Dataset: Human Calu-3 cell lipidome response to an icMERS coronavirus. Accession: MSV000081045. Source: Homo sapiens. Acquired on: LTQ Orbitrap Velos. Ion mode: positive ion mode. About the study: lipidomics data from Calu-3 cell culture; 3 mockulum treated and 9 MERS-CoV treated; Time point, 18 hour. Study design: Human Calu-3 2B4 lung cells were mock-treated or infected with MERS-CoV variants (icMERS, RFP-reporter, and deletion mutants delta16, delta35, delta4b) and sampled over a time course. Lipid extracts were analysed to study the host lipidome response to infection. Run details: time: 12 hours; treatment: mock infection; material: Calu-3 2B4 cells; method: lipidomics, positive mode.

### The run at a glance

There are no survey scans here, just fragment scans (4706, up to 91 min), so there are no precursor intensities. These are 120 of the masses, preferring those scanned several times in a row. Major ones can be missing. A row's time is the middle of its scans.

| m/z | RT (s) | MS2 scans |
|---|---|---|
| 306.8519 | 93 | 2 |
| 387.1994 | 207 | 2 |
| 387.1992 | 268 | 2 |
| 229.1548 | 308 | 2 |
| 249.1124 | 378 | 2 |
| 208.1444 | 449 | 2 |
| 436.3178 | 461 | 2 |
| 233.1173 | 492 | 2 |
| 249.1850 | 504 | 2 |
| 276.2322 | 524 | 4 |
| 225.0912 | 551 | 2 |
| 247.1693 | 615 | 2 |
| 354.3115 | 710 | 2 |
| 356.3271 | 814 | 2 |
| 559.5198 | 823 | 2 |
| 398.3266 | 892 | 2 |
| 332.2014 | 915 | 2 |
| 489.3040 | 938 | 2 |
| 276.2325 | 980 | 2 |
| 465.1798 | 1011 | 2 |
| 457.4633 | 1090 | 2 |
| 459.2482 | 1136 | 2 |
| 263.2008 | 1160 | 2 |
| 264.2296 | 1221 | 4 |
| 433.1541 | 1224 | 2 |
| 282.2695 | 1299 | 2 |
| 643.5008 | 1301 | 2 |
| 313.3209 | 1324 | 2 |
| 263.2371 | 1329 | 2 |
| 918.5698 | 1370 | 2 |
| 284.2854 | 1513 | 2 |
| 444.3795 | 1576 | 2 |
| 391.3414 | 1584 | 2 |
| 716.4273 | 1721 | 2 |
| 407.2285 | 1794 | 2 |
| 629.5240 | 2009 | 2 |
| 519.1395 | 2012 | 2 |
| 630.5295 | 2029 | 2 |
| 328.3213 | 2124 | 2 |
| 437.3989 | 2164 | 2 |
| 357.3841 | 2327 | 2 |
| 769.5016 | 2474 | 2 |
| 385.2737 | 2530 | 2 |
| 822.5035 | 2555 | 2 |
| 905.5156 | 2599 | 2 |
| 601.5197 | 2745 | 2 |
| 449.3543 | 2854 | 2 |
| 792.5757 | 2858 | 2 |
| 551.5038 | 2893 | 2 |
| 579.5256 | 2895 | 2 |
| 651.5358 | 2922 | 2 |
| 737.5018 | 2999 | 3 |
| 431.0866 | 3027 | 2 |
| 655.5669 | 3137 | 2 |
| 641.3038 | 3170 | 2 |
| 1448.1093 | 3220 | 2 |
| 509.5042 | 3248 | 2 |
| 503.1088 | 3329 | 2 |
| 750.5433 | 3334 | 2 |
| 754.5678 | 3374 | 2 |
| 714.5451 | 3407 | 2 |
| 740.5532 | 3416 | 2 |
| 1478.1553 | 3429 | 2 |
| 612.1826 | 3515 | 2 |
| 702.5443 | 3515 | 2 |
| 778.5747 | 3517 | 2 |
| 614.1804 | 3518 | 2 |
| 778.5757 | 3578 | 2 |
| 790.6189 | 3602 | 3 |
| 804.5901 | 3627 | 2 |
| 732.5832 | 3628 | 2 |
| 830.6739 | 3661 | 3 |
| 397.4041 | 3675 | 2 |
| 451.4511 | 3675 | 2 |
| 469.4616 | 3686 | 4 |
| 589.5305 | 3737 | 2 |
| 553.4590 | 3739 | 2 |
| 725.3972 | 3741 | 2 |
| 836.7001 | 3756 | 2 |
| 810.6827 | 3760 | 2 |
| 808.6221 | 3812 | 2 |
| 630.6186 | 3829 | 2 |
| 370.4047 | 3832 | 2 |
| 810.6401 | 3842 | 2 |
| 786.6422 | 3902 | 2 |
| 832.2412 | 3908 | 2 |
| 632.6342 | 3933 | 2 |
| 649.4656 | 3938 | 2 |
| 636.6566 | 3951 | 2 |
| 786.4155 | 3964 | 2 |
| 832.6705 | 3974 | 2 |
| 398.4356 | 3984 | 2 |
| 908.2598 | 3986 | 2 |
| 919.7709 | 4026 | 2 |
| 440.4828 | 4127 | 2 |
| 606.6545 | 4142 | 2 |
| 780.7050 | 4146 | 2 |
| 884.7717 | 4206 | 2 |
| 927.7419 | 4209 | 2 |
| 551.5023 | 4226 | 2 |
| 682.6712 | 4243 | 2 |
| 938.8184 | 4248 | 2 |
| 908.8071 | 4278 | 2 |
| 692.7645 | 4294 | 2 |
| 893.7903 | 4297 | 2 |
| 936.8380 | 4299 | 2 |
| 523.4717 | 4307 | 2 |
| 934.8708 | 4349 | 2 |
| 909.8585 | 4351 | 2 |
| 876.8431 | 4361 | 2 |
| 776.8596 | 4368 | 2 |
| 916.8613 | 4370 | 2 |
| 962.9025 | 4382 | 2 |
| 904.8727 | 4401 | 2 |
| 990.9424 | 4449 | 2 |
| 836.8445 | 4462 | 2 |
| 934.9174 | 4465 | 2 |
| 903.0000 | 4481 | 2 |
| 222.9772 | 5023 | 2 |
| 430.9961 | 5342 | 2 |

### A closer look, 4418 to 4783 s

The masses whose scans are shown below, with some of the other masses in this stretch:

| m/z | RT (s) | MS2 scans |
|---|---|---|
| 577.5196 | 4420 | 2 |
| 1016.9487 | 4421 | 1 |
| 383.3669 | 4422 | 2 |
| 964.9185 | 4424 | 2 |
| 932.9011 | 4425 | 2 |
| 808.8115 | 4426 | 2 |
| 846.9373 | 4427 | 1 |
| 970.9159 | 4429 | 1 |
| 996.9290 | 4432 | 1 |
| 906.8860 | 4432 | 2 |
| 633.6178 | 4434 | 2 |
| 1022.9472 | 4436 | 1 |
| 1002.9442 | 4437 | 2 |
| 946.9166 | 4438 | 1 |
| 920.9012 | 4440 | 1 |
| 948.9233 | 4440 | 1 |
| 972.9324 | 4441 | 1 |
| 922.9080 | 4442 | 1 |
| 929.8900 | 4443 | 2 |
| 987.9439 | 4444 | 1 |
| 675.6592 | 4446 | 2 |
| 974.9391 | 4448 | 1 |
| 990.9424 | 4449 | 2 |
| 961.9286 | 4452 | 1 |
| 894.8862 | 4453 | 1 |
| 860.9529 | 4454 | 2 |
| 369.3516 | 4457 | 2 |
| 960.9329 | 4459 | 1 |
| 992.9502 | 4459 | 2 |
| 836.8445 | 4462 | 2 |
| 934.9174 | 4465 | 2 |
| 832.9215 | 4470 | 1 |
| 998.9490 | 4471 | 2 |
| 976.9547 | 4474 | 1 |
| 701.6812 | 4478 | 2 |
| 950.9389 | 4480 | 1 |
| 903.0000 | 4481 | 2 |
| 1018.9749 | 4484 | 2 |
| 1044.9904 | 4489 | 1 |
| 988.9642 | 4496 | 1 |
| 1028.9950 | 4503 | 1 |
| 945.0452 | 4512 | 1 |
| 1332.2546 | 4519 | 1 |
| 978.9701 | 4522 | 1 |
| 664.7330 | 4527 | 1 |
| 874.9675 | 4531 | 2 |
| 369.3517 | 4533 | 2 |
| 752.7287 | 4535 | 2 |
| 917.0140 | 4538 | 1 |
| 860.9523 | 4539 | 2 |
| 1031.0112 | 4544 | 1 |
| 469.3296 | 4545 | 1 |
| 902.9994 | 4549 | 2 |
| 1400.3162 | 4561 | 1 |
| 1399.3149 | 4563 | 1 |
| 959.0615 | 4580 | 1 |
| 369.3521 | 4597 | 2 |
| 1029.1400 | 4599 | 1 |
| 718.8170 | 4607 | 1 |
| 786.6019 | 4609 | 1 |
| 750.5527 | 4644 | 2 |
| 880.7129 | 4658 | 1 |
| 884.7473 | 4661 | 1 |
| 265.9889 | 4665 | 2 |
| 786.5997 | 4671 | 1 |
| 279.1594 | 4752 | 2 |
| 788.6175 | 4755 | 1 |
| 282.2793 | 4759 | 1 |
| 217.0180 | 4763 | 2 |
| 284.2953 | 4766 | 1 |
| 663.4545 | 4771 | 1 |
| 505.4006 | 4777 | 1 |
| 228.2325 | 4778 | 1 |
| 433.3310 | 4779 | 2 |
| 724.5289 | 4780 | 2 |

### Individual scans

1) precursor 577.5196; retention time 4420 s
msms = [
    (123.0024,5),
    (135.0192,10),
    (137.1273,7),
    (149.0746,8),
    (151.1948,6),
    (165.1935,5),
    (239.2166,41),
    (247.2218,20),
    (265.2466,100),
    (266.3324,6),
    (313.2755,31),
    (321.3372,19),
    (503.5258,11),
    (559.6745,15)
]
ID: Ion formula probably C37H69O4+.

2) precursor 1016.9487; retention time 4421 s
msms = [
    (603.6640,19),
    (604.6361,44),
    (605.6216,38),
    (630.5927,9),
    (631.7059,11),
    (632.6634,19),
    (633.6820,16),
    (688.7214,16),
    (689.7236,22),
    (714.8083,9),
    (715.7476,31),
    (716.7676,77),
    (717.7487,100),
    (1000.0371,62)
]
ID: Ion formula probably C65H124NO6+. What was isolated is the M+2 isotope of that ion.

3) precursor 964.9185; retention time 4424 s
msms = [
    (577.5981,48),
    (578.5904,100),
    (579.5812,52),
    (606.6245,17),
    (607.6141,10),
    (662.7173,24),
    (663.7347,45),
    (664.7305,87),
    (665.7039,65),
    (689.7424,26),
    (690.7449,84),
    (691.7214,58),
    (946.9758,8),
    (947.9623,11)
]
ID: Ion formula probably C61H120NO6+. What was isolated is the M+2 isotope of that ion.

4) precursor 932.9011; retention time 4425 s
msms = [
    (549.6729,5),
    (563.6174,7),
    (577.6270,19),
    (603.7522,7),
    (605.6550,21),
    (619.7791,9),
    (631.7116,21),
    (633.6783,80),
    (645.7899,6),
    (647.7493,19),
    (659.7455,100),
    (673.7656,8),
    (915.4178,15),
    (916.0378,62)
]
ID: Ion formula probably C60H118NO5+. (p = 0.72)

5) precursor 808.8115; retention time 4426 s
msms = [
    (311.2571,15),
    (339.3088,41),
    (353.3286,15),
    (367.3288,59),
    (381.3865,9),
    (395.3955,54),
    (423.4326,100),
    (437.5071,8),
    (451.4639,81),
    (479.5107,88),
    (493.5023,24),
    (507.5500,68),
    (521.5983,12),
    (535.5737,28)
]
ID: Ion formula probably C52H106NO4+. A better scan would help confirm this.

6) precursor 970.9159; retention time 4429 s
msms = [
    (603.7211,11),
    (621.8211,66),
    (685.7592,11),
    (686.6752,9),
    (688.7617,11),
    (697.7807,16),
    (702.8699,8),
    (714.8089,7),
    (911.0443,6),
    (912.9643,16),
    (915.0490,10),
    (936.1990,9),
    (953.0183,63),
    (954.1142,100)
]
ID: Ion formula probably C63H120NO5+. A better scan would help confirm this.

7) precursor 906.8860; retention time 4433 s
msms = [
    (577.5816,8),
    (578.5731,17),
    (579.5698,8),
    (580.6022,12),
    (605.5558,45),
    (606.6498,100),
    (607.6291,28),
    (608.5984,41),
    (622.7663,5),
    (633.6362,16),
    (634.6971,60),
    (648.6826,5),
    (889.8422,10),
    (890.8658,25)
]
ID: Ion formula probably C58H116NO5+. A better scan would help confirm this.

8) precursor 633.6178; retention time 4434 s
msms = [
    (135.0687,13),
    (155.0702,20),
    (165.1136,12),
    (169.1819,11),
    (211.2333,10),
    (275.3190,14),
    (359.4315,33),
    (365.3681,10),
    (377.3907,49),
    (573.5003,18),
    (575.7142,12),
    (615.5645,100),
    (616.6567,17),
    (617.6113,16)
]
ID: Fragments with one fitting formula: 165.1136 C8H13N4+, 155.0702 C8H11O3+.

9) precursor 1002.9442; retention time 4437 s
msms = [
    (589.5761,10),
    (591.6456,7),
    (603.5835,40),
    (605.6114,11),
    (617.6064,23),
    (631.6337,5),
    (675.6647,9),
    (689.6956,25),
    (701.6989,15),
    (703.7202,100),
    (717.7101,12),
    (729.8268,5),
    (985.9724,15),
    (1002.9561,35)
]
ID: Fragment formulas: 675.6647 C45H87O3+, 591.6456 C41H83O+. Ion formula probably C64H124NO6+.

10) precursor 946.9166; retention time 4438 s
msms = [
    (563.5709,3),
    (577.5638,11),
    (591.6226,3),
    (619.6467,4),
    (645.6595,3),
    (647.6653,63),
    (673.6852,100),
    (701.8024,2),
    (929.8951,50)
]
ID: Ion formula C61H120NO5+; adduct and structure open.

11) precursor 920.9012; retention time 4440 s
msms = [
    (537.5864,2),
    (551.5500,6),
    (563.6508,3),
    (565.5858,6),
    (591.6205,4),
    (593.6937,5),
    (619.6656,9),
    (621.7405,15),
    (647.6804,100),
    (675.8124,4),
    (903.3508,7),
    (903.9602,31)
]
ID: Ion formula probably C59H118NO5+. A better scan would help confirm this.

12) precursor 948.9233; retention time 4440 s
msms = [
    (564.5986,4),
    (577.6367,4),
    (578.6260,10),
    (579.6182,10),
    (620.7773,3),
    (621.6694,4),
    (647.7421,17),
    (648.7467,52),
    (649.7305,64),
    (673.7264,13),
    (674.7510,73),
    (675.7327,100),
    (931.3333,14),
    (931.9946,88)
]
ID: Ion formula probably C61H120NO5+. What was isolated is the M+2 isotope of that ion.

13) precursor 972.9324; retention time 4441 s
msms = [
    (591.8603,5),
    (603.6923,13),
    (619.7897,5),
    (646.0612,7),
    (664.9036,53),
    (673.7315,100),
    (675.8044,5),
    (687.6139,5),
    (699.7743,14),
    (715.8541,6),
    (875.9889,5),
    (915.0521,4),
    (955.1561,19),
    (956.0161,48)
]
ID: Ion formula probably C63H122NO5+. A better scan would help confirm this.

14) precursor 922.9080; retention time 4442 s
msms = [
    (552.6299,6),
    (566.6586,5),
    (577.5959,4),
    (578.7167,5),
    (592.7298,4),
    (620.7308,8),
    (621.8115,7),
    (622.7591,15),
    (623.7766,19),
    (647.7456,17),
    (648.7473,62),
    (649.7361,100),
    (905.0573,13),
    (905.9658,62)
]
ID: Ion formula probably C59H118NO5+. What was isolated is the M+2 isotope of that ion.

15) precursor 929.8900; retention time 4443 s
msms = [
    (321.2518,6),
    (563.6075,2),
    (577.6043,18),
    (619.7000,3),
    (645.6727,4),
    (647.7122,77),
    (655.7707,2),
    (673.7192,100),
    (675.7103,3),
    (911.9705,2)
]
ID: Ion formula probably C61H117O5+. This ion alone may not settle the call.

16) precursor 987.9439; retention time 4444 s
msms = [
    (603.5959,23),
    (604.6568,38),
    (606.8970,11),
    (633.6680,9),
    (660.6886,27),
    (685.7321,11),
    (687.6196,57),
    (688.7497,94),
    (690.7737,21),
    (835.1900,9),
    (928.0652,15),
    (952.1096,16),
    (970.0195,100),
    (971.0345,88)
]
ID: Ion formula probably C63H123N2O5+. This ion alone may not settle the call.

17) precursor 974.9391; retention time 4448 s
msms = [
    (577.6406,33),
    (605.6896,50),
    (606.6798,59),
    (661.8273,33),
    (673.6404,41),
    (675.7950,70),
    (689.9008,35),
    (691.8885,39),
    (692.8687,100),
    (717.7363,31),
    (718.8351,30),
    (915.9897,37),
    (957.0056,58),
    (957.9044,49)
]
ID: Ion formula probably C63H122NO5+. What was isolated is the M+2 isotope of that ion.

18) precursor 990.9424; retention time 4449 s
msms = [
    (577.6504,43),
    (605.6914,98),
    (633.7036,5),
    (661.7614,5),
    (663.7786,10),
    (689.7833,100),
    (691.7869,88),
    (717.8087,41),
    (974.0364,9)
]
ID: Ion formula probably C63H124NO6+. A better scan would help confirm this.

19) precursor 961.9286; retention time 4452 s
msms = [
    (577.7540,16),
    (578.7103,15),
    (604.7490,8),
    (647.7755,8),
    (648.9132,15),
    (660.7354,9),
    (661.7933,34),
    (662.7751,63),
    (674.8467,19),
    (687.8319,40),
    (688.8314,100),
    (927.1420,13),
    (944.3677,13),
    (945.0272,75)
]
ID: Ion formula probably C61H121N2O5+. This ion alone may not settle the call.

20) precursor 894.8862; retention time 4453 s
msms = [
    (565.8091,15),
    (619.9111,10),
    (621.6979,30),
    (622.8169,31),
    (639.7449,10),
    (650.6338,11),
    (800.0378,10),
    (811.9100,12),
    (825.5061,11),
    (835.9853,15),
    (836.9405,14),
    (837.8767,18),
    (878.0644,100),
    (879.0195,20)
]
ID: Ion formula probably C57H116NO5+. A better scan would help confirm this.

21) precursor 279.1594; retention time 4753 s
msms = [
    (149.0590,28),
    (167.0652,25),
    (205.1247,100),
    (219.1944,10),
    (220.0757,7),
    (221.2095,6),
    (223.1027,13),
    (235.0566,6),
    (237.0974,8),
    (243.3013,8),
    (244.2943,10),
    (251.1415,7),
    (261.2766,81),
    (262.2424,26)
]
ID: Ion formula C16H23O4+; adduct and structure open. A better scan would help confirm this. Much of the strong signal is not assigned to this ion.

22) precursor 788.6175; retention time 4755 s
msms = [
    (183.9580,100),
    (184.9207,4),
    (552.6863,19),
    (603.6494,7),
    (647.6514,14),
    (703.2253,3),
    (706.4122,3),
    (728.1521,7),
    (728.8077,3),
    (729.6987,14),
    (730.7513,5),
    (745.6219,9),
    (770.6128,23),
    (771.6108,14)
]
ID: Ion formula probably C44H87NO8P+.

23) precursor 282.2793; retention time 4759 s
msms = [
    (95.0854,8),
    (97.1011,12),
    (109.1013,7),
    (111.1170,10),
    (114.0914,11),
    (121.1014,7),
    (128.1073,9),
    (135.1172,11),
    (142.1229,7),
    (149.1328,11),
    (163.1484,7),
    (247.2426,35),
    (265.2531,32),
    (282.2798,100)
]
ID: Mass differences fit NH3 to 265.2531, H2O + NH3 to 247.2426. Assigned product ions: 265.2531 C18H33O+, 247.2426 C18H31+. Tentatively the lipid FA 18:1 amide (C18H35NO, [M+H]+). (p = 0.61)

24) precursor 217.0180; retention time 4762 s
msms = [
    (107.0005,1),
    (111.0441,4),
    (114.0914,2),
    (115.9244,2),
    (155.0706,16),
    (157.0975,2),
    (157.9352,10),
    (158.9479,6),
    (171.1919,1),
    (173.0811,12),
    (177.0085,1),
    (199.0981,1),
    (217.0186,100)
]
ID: Fragments with one fitting formula: 111.0441 C6H7O2+.

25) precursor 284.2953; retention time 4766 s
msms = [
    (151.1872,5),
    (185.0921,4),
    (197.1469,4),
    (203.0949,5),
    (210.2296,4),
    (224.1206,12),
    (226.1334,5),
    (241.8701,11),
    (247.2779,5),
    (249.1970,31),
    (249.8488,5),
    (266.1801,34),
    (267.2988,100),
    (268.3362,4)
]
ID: Ion formula probably C18H38NO+. Much of the strong signal is not assigned to this ion.

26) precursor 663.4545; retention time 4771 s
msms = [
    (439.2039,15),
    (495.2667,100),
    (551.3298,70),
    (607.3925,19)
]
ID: Mass differences fit C4H8 to 607.3925. Tentatively Tris(2,4-di-tert-butylphenyl)phosphate, CC(C)(C)c1ccc(OP(=O)(Oc2ccc(C(C)(C)C)cc2C(C)(C)C)Oc2ccc(C(C)(C)C)cc2C(C)(C)C)c(C(C)(C)C)c1 (C42H63O4P, [M+H]+). (p = 0.54). Class: Organic phosphoric acids and derivatives.
Ranked candidates for C42H63O4P [M+H]+:
  Tris(2,4-di-tert-butylphenyl)phosphate, CC(C)(C)c1ccc(OP(=O)(Oc2ccc(C(C)(C)C)cc2C(C)(C)C)Oc2ccc(C(C)(C)C)cc2C(C)(C)C)c(C(C)(C)C)c1 (54%)
  tris(3,5-ditert-butylphenyl) phosphate, CC(C)(C)c1cc(OP(=O)(Oc2cc(C(C)(C)C)cc(C(C)(C)C)c2)Oc2cc(C(C)(C)C)cc(C(C)(C)C)c2)cc(C(C)(C)C)c1 (4%)
  none of these (42%)

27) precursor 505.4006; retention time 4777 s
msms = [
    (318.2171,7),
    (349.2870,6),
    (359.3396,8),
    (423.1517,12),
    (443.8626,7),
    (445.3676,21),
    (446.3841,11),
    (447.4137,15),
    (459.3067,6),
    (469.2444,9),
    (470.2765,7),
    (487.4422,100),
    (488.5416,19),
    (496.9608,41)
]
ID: Ion formula probably C30H53N2O4+. A better scan would help confirm this. Much of the strong signal is not assigned to this ion.

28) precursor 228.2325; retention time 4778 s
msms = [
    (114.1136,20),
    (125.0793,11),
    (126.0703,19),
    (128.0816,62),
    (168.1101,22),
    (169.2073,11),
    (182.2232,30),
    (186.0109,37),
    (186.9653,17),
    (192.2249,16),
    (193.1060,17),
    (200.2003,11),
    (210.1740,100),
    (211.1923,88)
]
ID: Mass differences fit C2H4 to 200.2003. Ion formula probably C14H30NO+. A better scan would help confirm this. Much of the strong signal is not assigned to this ion.

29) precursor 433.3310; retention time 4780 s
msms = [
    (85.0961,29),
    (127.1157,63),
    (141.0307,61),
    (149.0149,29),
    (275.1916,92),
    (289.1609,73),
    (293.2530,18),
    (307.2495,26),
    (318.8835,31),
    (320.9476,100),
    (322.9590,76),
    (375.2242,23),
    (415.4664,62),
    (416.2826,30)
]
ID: Ion formula probably C27H45O4+. Much of the strong signal is not assigned to this ion.

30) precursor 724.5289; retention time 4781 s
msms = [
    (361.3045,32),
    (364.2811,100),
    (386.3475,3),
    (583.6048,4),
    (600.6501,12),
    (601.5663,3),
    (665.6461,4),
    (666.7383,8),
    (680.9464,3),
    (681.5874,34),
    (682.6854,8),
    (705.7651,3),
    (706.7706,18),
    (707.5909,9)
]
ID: Ion formula C41H75NO7P+; adduct and structure open. A better scan would help confirm this.

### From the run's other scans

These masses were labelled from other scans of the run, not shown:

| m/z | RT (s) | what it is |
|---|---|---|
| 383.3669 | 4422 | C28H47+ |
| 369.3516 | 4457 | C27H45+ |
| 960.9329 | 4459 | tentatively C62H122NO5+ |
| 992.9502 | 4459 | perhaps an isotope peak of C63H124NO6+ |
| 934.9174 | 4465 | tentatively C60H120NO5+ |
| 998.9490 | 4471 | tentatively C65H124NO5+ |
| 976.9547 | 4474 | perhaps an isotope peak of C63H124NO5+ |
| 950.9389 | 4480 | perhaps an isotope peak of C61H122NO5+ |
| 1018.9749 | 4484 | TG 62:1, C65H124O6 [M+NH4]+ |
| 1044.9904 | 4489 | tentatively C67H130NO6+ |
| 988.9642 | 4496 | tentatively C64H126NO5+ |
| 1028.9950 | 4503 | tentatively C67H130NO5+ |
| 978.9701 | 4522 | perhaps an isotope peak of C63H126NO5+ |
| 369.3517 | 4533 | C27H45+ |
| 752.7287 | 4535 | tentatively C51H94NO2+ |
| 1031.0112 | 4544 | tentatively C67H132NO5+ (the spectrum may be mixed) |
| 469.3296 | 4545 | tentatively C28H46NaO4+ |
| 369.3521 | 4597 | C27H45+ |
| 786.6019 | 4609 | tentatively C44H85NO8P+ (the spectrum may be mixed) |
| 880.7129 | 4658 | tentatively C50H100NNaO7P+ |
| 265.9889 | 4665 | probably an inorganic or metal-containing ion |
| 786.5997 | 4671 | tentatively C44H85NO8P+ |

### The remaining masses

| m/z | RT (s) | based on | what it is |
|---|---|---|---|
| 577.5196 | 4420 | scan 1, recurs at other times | tentatively C37H69O4+ (perhaps background, or a peak's tail) |
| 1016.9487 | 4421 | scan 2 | perhaps an isotope peak of C65H124NO6+ |
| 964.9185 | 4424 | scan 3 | perhaps an isotope peak of C61H120NO6+ |
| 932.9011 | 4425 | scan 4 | tentatively C60H118NO5+ |
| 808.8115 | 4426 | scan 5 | tentatively C52H106NO4+ |
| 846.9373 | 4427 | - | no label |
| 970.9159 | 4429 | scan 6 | tentatively C63H120NO5+ |
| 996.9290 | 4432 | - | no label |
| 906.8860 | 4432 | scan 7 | tentatively C58H116NO5+ |
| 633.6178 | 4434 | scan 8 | no label |
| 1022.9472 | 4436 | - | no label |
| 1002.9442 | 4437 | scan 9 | tentatively C64H124NO6+ |
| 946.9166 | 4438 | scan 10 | probably C61H120NO5+ |
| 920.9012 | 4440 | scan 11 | tentatively C59H118NO5+ |
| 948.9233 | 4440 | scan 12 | perhaps an isotope peak of C61H120NO5+ |
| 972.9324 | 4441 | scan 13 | tentatively C63H122NO5+ |
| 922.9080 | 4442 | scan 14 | perhaps an isotope peak of C59H118NO5+ |
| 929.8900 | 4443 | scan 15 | tentatively C61H117O5+ |
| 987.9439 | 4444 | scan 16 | tentatively C63H123N2O5+ |
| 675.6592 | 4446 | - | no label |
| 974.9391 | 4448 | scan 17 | perhaps an isotope peak of C63H122NO5+ |
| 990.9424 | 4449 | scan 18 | tentatively C63H124NO6+ |
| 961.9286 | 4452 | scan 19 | tentatively C61H121N2O5+ |
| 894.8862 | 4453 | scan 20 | tentatively C57H116NO5+ |
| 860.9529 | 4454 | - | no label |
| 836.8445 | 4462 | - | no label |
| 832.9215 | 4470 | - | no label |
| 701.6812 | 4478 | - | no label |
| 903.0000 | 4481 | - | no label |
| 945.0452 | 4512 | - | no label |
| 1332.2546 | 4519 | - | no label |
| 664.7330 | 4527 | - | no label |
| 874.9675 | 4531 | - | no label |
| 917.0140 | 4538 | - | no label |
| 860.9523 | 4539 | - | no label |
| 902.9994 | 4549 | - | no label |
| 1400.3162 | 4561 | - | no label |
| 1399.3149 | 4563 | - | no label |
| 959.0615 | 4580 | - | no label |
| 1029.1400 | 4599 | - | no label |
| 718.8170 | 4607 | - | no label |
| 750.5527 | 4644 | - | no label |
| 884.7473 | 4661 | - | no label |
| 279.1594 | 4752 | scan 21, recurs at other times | probably C16H23O4+ (the spectrum may be mixed) (perhaps background, or a peak's tail) |
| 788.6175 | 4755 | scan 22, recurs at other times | tentatively C44H87NO8P+ (perhaps background, or a peak's tail) |
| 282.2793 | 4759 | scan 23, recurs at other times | tentatively FA 18:1 amide, C18H35NO [M+H]+, usually a lab contaminant (perhaps background, or a peak's tail) |
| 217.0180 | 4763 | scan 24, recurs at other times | no label (perhaps background, or a peak's tail) |
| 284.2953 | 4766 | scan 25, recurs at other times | tentatively C18H38NO+ (the spectrum may be mixed) (perhaps background, or a peak's tail) |
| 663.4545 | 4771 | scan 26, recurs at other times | tentatively Tris(2,4-di-tert-butylphenyl)phosphate, C42H63O4P [M+H]+, usually a lab contaminant (perhaps background, or a peak's tail) |
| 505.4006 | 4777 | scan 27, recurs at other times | tentatively C30H53N2O4+ (the spectrum may be mixed) (perhaps background, or a peak's tail) |
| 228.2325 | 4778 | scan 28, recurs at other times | tentatively C14H30NO+ (the spectrum may be mixed) (perhaps background, or a peak's tail) |
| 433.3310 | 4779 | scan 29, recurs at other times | tentatively C27H45O4+ (the spectrum may be mixed) (perhaps background, or a peak's tail) |
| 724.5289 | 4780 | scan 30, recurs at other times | probably C41H75NO7P+ (perhaps background, or a peak's tail) |